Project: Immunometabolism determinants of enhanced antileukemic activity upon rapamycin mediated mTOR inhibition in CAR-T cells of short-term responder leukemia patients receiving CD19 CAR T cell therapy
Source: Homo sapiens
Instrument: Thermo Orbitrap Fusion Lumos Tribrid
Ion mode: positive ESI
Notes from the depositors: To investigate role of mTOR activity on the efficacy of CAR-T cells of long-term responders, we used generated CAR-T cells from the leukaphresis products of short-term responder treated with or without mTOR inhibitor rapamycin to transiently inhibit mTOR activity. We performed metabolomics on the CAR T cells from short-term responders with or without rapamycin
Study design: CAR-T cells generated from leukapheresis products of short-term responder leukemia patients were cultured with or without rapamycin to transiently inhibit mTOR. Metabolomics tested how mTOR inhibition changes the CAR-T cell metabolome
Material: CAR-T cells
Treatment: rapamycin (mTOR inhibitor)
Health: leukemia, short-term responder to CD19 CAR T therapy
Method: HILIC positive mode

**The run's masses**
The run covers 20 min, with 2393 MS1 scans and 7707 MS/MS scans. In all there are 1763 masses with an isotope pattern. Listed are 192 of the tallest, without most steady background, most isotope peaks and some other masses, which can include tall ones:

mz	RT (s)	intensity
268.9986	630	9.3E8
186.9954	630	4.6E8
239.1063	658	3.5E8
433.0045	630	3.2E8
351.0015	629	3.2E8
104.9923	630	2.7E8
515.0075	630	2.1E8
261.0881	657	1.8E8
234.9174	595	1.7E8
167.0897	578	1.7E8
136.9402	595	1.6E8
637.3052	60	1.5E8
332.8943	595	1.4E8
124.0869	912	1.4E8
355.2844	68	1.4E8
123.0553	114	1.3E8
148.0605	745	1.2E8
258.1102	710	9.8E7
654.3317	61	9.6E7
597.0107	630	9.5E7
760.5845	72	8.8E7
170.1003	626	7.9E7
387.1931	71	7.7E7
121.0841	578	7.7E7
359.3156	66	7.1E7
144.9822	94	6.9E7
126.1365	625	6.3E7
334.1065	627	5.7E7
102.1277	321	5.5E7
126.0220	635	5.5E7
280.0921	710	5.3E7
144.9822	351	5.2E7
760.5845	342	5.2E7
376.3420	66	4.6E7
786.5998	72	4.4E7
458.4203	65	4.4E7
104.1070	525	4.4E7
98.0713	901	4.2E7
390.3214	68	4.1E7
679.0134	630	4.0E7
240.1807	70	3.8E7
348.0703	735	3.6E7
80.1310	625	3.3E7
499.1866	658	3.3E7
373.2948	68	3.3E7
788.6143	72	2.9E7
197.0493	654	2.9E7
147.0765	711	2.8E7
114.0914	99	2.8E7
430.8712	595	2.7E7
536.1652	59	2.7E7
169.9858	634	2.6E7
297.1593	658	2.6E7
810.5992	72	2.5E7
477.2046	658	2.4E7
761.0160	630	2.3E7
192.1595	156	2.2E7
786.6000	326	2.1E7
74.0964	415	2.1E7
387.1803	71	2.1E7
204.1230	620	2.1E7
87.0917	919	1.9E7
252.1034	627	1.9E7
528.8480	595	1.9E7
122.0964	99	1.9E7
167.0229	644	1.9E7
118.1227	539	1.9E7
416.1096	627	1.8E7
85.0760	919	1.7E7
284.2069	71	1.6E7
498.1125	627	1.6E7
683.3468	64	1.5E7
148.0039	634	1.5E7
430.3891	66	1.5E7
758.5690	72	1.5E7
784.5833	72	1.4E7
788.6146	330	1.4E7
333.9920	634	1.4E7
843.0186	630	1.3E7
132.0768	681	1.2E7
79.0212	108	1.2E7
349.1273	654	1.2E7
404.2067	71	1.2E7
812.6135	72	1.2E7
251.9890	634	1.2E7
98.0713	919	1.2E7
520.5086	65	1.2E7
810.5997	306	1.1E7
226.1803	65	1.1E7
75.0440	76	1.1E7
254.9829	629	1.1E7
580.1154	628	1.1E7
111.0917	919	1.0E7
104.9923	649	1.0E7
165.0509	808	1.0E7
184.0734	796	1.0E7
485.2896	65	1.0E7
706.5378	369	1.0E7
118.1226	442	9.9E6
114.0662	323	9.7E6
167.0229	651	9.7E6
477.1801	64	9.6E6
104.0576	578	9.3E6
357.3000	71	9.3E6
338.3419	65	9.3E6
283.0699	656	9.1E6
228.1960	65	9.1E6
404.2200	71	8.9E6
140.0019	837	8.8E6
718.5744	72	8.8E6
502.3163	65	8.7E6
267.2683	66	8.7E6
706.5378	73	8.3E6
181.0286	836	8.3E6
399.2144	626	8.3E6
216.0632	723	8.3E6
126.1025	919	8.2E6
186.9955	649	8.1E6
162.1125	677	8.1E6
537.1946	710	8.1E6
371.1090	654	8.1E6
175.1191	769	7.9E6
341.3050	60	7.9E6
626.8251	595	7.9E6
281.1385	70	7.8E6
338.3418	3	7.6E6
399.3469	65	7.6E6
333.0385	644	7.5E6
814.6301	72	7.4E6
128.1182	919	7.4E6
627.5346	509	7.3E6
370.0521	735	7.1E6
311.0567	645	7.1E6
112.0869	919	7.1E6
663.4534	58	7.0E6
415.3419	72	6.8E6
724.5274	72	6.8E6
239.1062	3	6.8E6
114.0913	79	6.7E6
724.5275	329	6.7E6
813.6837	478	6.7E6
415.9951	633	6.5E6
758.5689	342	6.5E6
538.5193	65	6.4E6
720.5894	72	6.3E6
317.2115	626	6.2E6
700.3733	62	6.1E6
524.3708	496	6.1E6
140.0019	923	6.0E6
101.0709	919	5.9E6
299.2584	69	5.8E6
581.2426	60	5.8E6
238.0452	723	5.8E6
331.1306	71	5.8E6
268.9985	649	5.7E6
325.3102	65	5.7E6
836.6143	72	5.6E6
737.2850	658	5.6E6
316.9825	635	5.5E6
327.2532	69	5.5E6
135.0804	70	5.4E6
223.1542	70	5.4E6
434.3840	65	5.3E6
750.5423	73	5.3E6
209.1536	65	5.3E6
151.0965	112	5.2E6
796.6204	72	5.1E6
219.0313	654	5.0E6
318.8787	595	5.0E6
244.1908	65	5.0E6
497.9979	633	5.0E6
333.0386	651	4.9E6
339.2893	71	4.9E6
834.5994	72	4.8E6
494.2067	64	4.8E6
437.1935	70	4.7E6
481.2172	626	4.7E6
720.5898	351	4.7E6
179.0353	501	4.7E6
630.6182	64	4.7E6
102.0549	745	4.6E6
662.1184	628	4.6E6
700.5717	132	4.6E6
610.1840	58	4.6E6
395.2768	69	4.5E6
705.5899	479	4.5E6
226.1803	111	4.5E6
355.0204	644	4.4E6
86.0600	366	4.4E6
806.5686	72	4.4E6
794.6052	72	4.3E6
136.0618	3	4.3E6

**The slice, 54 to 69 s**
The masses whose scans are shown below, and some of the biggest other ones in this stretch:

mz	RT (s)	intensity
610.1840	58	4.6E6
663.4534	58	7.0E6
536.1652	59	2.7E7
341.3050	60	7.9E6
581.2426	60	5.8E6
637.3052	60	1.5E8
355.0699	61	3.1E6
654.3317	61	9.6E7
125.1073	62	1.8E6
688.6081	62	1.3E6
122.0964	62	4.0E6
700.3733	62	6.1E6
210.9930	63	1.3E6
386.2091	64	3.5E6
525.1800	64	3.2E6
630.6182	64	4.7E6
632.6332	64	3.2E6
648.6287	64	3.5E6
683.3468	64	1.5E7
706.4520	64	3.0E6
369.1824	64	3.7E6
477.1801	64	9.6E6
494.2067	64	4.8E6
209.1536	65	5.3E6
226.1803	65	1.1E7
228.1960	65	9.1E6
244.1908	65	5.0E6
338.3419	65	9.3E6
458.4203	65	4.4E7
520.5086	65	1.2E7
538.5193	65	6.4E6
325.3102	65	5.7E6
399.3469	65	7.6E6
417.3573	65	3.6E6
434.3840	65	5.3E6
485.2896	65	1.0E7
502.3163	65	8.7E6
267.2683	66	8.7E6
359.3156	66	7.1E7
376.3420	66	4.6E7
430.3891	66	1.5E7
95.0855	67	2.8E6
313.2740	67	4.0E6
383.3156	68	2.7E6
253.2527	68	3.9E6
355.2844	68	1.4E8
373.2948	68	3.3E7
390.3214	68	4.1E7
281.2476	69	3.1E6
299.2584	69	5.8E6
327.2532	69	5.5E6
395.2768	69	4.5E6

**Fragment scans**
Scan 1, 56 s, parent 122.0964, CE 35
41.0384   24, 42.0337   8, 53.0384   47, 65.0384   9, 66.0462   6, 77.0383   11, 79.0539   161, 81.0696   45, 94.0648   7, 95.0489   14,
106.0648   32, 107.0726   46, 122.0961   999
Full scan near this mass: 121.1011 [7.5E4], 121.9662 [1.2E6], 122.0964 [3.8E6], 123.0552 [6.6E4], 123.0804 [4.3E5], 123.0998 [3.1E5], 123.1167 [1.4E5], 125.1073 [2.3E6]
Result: Likely formula C8H11N ([M+H]+, ion C8H12N+). (p = 0.98). Likely class: Pyridines and derivatives.
Possible structures for C8H11N [M+H]+ (probability):
- 2,4,6-Trimethylpyridine, Cc1cc(C)nc(C)c1, p=41%
- 2,3,6-trimethylpyridine, Cc1ccc(C)c(C)n1, p=6%
- none of these, p=53%

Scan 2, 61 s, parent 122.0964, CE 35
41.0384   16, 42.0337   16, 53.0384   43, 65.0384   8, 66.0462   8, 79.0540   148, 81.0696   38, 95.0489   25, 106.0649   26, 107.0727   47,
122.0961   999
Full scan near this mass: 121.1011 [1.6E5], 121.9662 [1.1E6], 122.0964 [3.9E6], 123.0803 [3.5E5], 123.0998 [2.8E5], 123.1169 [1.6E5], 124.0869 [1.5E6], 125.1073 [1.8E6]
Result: Likely formula C8H11N ([M+H]+, ion C8H12N+). (p = 0.97). Likely class: Pyridines and derivatives.
Possible structures for C8H11N [M+H]+ (probability):
- 2,4,6-Trimethylpyridine, Cc1cc(C)nc(C)c1, p=47%
- 2,3,6-trimethylpyridine, Cc1ccc(C)c(C)n1, p=15%
- none of these, p=38%

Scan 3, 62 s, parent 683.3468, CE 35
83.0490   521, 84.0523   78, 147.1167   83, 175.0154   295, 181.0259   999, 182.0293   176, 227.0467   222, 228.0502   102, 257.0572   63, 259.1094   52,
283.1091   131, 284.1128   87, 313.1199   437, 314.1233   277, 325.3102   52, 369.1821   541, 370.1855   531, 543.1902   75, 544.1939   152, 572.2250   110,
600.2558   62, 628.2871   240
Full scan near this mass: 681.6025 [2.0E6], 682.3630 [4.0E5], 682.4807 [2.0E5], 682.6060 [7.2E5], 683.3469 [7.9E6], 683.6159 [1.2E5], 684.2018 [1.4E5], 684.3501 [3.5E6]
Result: Low-mass fragments fit 147.1167 C11H15+, 83.0490 C5H7O+.

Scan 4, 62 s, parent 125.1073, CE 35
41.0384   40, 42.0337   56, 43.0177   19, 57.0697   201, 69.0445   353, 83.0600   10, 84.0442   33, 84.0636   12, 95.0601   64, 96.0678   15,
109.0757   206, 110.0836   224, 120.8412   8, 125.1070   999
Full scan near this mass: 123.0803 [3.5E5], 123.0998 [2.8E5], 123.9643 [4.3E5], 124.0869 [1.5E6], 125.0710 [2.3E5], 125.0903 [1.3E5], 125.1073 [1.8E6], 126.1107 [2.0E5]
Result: Ion formula C7H13N2+; adduct and structure open. (p = 1.00) Likely class: Azoles.

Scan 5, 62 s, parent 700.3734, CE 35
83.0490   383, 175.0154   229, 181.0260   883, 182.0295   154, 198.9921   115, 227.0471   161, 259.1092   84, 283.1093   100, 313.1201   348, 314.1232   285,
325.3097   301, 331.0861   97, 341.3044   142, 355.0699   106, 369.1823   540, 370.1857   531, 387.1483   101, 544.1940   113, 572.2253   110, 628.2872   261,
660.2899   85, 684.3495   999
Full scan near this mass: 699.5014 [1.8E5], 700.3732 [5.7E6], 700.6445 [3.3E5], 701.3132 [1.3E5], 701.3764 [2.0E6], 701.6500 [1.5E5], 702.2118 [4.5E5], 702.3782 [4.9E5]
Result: Low-mass fragments fit 83.0490 C5H7O+.

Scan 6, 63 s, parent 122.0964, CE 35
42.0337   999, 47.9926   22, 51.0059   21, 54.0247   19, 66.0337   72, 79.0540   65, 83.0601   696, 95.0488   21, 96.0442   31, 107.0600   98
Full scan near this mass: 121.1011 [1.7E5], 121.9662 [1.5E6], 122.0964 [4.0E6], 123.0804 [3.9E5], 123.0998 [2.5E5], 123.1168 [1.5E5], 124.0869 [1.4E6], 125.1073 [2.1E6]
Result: Likely formula C8H11N ([M+H]+, ion C8H12N+). (p = 0.94).
Possible structures for C8H11N [M+H]+ (probability):
- Phenethylamine, NCCc1ccccc1, p=9%
- 2,6-Xylidine, Cc1cccc(C)c1N, p=4%
- none of these, p=87%

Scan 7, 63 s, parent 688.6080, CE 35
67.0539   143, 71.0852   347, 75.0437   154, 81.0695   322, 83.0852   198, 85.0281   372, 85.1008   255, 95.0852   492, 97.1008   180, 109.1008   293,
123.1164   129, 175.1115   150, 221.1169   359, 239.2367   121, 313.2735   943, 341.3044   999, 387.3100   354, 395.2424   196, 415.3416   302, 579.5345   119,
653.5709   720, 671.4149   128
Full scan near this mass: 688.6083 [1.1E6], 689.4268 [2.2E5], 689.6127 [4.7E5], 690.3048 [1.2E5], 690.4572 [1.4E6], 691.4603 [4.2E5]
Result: Neutral losses: H2O + NH3 to 653.5709. Likely formula C40H78O7 ([M+NH4]+, ion C40H82NO7+). (p = 0.96). Likely class: Glycerolipids.
Possible structures for C40H78O7 [M+NH4]+ (probability):
- CCCCCCCCCCCCCCCCCC(=O)OCC(O)COCC(O)COC(=O)CCCCCCCCCCCCCCC (in silico), p=6%
- CCCCCCCCCCCCCCCCCC(=O)OCC(COC(=O)CCCCCCCCCCCCCCC)OCC(O)CO, p=6%
- CCCCCCCCCCCCCCCCCC(=O)OCC(CO)OC(CO)COC(=O)CCCCCCCCCCCCCCC, p=5%
- CCCCCCCCCCCCCCCCCC(=O)OCC(COCC(O)CO)OC(=O)CCCCCCCCCCCCCCC (in silico), p=3%
- none of these, p=80%

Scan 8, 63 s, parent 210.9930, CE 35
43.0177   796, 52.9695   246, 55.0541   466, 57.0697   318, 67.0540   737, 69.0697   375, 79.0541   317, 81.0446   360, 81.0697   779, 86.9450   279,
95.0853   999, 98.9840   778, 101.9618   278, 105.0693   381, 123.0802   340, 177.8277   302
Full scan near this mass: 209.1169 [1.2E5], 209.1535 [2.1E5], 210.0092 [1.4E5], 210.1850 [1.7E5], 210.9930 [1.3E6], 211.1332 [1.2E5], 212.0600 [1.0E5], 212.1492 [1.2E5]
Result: No confident match or formula.

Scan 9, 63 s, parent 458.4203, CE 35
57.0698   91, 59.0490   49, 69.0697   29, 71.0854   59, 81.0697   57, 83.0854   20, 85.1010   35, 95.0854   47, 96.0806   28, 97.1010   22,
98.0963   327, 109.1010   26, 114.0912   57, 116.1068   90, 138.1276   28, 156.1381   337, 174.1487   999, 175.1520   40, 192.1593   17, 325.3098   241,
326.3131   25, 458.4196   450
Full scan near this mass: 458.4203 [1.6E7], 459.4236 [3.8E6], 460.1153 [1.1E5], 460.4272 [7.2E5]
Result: Ion formula C27H56NO4+; adduct and structure open. (p = 0.97) Likely class: Fatty Acyls.

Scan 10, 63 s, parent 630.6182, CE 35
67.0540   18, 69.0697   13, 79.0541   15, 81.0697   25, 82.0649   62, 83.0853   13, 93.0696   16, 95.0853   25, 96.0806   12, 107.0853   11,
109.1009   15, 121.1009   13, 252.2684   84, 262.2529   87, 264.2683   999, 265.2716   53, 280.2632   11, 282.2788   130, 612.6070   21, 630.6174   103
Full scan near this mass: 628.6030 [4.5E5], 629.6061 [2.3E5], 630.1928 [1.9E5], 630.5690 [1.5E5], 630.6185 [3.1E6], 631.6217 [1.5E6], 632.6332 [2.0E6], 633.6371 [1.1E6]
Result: Fragments are those of a ceramide. Mass fits Cer 18:1;O2/24:1, C42H81NO3, as [M+H-H2O]+. Double-bond positions are not determined.

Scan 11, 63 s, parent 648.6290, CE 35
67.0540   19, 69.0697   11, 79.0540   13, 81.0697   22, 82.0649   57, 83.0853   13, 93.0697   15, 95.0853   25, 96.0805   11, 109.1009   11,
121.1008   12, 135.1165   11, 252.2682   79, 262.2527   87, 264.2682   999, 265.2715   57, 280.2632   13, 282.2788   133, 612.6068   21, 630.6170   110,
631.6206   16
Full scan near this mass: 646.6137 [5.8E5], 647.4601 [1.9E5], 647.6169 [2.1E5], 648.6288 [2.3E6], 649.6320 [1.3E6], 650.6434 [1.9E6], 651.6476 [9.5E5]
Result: Elutes with scan 10, and the two masses fit one molecule, C42H81NO3, as [M+H-H2O]+ there and [M+H]+ here. Cer 18:1;O2/24:1, C42H81NO3, [M+H]+; ceramide by its class-specific fragments. Double-bond positions are not determined.

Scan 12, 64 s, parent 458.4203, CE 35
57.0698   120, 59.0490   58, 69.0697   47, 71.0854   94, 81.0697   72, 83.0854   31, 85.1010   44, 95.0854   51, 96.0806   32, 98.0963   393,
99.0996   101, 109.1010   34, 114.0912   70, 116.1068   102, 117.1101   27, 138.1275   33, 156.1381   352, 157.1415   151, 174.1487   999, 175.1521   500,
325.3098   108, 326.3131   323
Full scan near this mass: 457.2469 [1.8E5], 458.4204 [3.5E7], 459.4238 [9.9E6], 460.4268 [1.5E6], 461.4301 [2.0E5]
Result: Likely formula C27H55NO4 ([M+H]+, ion C27H56NO4+). (p = 0.96) Likely class: Fatty Acyls.

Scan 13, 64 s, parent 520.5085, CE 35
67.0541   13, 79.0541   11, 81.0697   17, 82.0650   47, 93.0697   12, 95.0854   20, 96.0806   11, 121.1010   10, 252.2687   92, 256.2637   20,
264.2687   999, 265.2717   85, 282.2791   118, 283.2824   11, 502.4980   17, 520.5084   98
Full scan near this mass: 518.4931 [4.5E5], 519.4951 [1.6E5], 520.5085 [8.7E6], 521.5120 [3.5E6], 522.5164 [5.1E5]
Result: ceramide; Cer 18:1;O2/16:0; C34H67NO3; [M+H-H2O]+. Double-bond positions are not determined.

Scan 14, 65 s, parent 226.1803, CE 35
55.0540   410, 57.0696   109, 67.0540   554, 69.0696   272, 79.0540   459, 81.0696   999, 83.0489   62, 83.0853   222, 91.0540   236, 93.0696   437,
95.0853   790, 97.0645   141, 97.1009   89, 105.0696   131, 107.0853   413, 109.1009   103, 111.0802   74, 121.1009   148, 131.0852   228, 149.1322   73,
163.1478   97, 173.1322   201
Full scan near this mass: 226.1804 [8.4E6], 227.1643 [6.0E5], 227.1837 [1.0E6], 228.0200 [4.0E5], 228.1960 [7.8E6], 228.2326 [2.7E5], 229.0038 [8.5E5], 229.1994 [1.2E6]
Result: Ion formula C13H24NO2+; adduct and structure open. (p = 1.00)

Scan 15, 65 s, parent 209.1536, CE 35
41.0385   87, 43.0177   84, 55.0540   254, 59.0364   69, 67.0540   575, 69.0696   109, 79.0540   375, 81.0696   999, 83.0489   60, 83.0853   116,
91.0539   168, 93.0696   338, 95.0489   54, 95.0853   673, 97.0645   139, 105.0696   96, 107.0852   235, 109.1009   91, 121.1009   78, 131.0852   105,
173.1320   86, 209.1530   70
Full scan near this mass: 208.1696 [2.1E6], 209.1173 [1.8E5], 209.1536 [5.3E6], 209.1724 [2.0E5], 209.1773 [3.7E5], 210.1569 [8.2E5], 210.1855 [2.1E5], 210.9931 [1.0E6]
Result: Ion formula C13H21O2+; adduct and structure open. (p = 1.00)

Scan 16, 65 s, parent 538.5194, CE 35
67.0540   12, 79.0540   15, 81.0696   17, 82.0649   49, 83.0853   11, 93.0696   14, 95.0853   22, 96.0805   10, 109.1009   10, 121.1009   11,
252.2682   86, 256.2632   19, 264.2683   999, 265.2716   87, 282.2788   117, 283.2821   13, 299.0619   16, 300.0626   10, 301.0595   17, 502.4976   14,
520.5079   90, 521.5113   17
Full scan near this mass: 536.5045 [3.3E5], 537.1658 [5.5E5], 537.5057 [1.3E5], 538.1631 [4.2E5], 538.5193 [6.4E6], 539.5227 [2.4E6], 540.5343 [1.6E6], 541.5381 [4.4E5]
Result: Appears at about the same time as scan 13, and together they fit one molecule, C34H67NO3, as [M+H-H2O]+ there and [M+H]+ here. Fragments are those of a ceramide. Mass fits Cer 18:1;O2/16:0, C34H67NO3, as [M+H]+. Double-bond positions are not determined.

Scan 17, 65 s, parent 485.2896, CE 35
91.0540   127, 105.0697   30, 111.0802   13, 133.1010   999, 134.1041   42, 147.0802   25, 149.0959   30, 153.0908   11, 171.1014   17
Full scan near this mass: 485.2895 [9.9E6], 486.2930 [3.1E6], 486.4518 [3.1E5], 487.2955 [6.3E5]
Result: C29H40O6, [M+H]+: CCCc1ccc(C2OC(C(O)CO)C3OC(c4ccc(CCC)cc4)OC(CCC)C3O2)cc1 or an isomer (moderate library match). (Benzenoids / Benzene and substituted derivatives)

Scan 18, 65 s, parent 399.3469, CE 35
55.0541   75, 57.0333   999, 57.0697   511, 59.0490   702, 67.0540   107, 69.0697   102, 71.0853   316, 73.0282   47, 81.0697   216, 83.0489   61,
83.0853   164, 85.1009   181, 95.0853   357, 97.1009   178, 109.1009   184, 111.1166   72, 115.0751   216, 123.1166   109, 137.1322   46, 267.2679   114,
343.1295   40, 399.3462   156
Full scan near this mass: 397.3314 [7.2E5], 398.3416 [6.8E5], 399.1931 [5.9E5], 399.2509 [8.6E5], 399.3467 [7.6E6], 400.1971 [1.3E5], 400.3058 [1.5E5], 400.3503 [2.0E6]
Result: Ion formula C24H47O4+; adduct and structure open. (p = 0.97)

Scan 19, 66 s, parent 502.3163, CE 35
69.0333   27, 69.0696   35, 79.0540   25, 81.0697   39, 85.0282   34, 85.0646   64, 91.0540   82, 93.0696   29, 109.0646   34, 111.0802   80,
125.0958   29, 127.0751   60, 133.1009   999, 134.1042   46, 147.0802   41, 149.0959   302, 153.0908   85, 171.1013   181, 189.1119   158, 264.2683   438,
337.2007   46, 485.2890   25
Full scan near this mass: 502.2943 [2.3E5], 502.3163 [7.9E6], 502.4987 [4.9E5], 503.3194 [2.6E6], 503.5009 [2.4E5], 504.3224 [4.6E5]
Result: Appears at about the same time as scan 17, and the two masses fit one molecule, C29H40O6, as [M+H]+ there and [M+NH4]+ here. So this ion is probably C29H44NO6+.

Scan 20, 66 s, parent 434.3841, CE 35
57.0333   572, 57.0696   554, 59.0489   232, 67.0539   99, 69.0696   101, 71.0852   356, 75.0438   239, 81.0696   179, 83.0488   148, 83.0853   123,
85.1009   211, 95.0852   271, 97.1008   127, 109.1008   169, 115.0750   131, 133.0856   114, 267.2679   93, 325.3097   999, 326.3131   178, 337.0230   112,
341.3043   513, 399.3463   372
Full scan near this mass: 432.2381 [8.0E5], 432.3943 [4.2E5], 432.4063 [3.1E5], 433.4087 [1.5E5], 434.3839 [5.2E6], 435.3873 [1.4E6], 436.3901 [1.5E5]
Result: Likely formula C24H48O5 ([M+NH4]+, ion C24H52NO5+). (p = 0.99). Likely class: Glycerolipids.
Possible structures for C24H48O5 [M+NH4]+ (probability):
- 3-(2,3-dihydroxypropoxy)propyl octadecanoate, CCCCCCCCCCCCCCCCCC(=O)OCCCOCC(O)CO, p=8%
- CCCCCCCCCCCCCCCCCC(=O)OCC(O)COCC(C)O (in silico), p=7%
- 2-(2,3-dihydroxypropoxy)propyl octadecanoate, CCCCCCCCCCCCCCCCCC(=O)OCC(C)OCC(O)CO, p=3%
- none of these, p=82%

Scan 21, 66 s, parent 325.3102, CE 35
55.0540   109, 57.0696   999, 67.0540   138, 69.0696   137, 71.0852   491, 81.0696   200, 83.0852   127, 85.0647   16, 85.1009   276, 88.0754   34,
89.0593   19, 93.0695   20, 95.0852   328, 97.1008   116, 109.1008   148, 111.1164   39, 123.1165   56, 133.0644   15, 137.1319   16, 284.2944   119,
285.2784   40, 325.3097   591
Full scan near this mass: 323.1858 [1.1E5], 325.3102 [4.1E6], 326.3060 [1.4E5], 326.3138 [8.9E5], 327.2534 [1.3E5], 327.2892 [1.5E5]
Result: Comes out with scan 12, which has this ion among its fragments, so it may be a piece broken off in the ion source. Going by this scan only: Ion formula C21H41O2+; adduct and structure open. (p = 1.00) Likely class: Fatty Acyls.

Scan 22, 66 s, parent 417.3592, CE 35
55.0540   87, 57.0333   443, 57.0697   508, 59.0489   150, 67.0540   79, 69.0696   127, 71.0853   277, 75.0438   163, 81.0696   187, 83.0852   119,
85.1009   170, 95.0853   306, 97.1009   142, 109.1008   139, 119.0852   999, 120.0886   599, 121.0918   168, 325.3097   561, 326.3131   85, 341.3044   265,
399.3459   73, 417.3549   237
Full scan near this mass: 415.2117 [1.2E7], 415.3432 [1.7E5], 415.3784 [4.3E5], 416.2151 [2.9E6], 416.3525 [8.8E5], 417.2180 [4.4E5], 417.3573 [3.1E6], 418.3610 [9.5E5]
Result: Comes out with scan 20, and the two masses fit one molecule, C24H48O5, as [M+NH4]+ there and [M+H]+ here. So this ion is probably C24H49O5+.

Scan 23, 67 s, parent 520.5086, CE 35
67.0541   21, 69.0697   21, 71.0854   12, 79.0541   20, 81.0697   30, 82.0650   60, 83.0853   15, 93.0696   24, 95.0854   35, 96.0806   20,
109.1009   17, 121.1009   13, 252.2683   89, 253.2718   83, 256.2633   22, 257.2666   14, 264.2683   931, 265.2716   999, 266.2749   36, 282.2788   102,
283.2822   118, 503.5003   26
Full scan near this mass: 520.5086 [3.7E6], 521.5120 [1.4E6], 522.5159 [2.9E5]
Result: Cer 18:1;O2/16:0, C34H67NO3, [M+H-H2O]+; ceramide by its class-specific fragments.

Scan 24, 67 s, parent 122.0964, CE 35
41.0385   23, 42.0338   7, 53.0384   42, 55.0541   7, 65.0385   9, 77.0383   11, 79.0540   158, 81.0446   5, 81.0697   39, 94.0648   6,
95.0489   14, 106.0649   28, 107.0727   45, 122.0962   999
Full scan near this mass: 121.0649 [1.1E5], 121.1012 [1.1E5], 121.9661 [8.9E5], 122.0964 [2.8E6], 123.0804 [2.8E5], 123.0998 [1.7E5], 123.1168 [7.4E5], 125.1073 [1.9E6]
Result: Tentatively 2,4,6-Trimethylpyridine, Cc1cc(C)nc(C)c1 (C8H11N, [M+H]+). (p = 0.50). Likely class: Pyridines and derivatives.
Possible structures for C8H11N [M+H]+ (probability):
- 2,4,6-Trimethylpyridine, Cc1cc(C)nc(C)c1, p=50%
- 2,3,6-trimethylpyridine, Cc1ccc(C)c(C)n1, p=6%
- none of these, p=44%

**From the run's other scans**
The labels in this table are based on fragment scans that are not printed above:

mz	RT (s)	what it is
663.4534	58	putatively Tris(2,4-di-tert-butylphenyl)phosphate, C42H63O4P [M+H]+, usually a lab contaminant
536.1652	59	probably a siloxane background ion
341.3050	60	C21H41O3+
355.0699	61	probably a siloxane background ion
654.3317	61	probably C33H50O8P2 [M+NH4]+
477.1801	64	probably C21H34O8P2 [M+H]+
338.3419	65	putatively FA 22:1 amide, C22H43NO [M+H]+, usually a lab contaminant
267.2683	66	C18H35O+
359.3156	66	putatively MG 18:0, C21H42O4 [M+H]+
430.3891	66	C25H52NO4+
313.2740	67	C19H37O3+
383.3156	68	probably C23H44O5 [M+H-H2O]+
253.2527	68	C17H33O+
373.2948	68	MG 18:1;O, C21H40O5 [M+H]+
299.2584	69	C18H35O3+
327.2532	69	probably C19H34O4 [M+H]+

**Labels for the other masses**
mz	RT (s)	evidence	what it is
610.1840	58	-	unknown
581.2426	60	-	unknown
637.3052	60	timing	probably [M+H]+ of the molecule that gives 654.3317 (C33H50O8P2)
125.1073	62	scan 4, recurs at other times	C7H13N2+ (perhaps background, or a peak's tail)
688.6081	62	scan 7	probably C40H78O7 [M+NH4]+
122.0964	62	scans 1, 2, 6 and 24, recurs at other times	tentatively 2,4,6-Trimethylpyridine, C8H11N [M+H]+, usually a lab contaminant (perhaps background, or a peak's tail)
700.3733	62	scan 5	unknown
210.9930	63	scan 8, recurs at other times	unknown (perhaps background, or a peak's tail)
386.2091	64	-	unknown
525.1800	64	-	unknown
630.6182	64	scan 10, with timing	probably [M+H-H2O]+ of the molecule that gives 648.6287 (Cer 18:1;O2/24:1)
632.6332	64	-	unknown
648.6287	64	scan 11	Cer 18:1;O2/24:1, C42H81NO3 [M+H]+
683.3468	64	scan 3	unknown
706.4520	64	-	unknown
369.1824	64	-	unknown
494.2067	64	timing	probably [M+NH4]+ of the molecule that gives 477.1801 (C21H34O8P2)
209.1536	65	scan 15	C13H21O2+
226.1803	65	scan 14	C13H24NO2+
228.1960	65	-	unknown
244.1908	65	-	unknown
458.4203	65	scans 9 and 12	probably C27H55NO4 [M+H]+
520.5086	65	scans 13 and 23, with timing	probably [M+H-H2O]+ of the molecule that gives 538.5193 (Cer 18:1;O2/16:0)
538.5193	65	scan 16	Cer 18:1;O2/16:0, C34H67NO3 [M+H]+
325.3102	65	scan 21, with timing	C21H41O2+, probably an in-source fragment of the molecule that gives 458.4203 (C27H55NO4)
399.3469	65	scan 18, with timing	probably [M+H-H2O]+ of the molecule that gives 434.3840 (C24H48O5)
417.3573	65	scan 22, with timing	probably [M+H]+ of the molecule that gives 434.3840 (C24H48O5)
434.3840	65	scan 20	probably C24H48O5 [M+NH4]+
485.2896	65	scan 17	tentatively CCCc1ccc(C2OC(C(O)CO)C3OC(c4ccc(CCC)cc4)OC(CCC)C3O2)cc1 or an isomer, C29H40O6 [M+H]+
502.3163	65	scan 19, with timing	probably [M+NH4]+ of the molecule that gives 485.2896 (C29H40O6)
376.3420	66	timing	probably [M+NH4]+ of the molecule that gives 359.3156 (putatively MG 18:0)
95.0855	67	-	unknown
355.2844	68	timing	probably [M+H-H2O]+ of the molecule that gives 373.2948 (MG 18:1;O)
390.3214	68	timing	probably [M+NH4]+ of the molecule that gives 373.2948 (MG 18:1;O)
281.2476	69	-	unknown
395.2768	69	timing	probably [M+Na]+ of the molecule that gives 373.2948 (MG 18:1;O)

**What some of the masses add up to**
- At 61 s, 2 masses probably come from one molecule, C33H50O8P2: 654.3317 [M+NH4]+ and 637.3052 [M+H]+.
- At 64 s, 2 masses probably come from one molecule, Cer 18:1;O2/24:1 (C42H81NO3): 648.6287 [M+H]+ and 630.6182 [M+H-H2O]+.
- At 64 s, 2 masses probably come from one molecule, C21H34O8P2: 477.1801 [M+H]+ and 494.2067 [M+NH4]+.
- At 65 s, 2 masses probably come from one molecule, Cer 18:1;O2/16:0 (C34H67NO3): 538.5193 [M+H]+ and 520.5086 [M+H-H2O]+.
- At 65 s, 2 masses probably come from one molecule, C27H55NO4: 458.4203 [M+H]+ and 325.3102 fragment.
- At 65 s, 2 masses probably come from one molecule, tentatively CCCc1ccc(C2OC(C(O)CO)C3OC(c4ccc(CCC)cc4)OC(CCC)C3O2)cc1 or an isomer (C29H40O6): 485.2896 [M+H]+ and 502.3163 [M+NH4]+.
- At 65 s, 3 masses probably come from one molecule, C24H48O5: 434.3840 [M+NH4]+, 417.3573 [M+H]+ and 399.3469 [M+H-H2O]+.
- At 66 s, 2 masses probably come from one molecule, putatively MG 18:0 (C21H42O4): 359.3156 [M+H]+ and 376.3420 [M+NH4]+.
- At 68 s, 4 masses probably come from one molecule, MG 18:1;O (C21H40O5): 373.2948 [M+H]+, 395.2768 [M+Na]+, 390.3214 [M+NH4]+ and 355.2844 [M+H-H2O]+.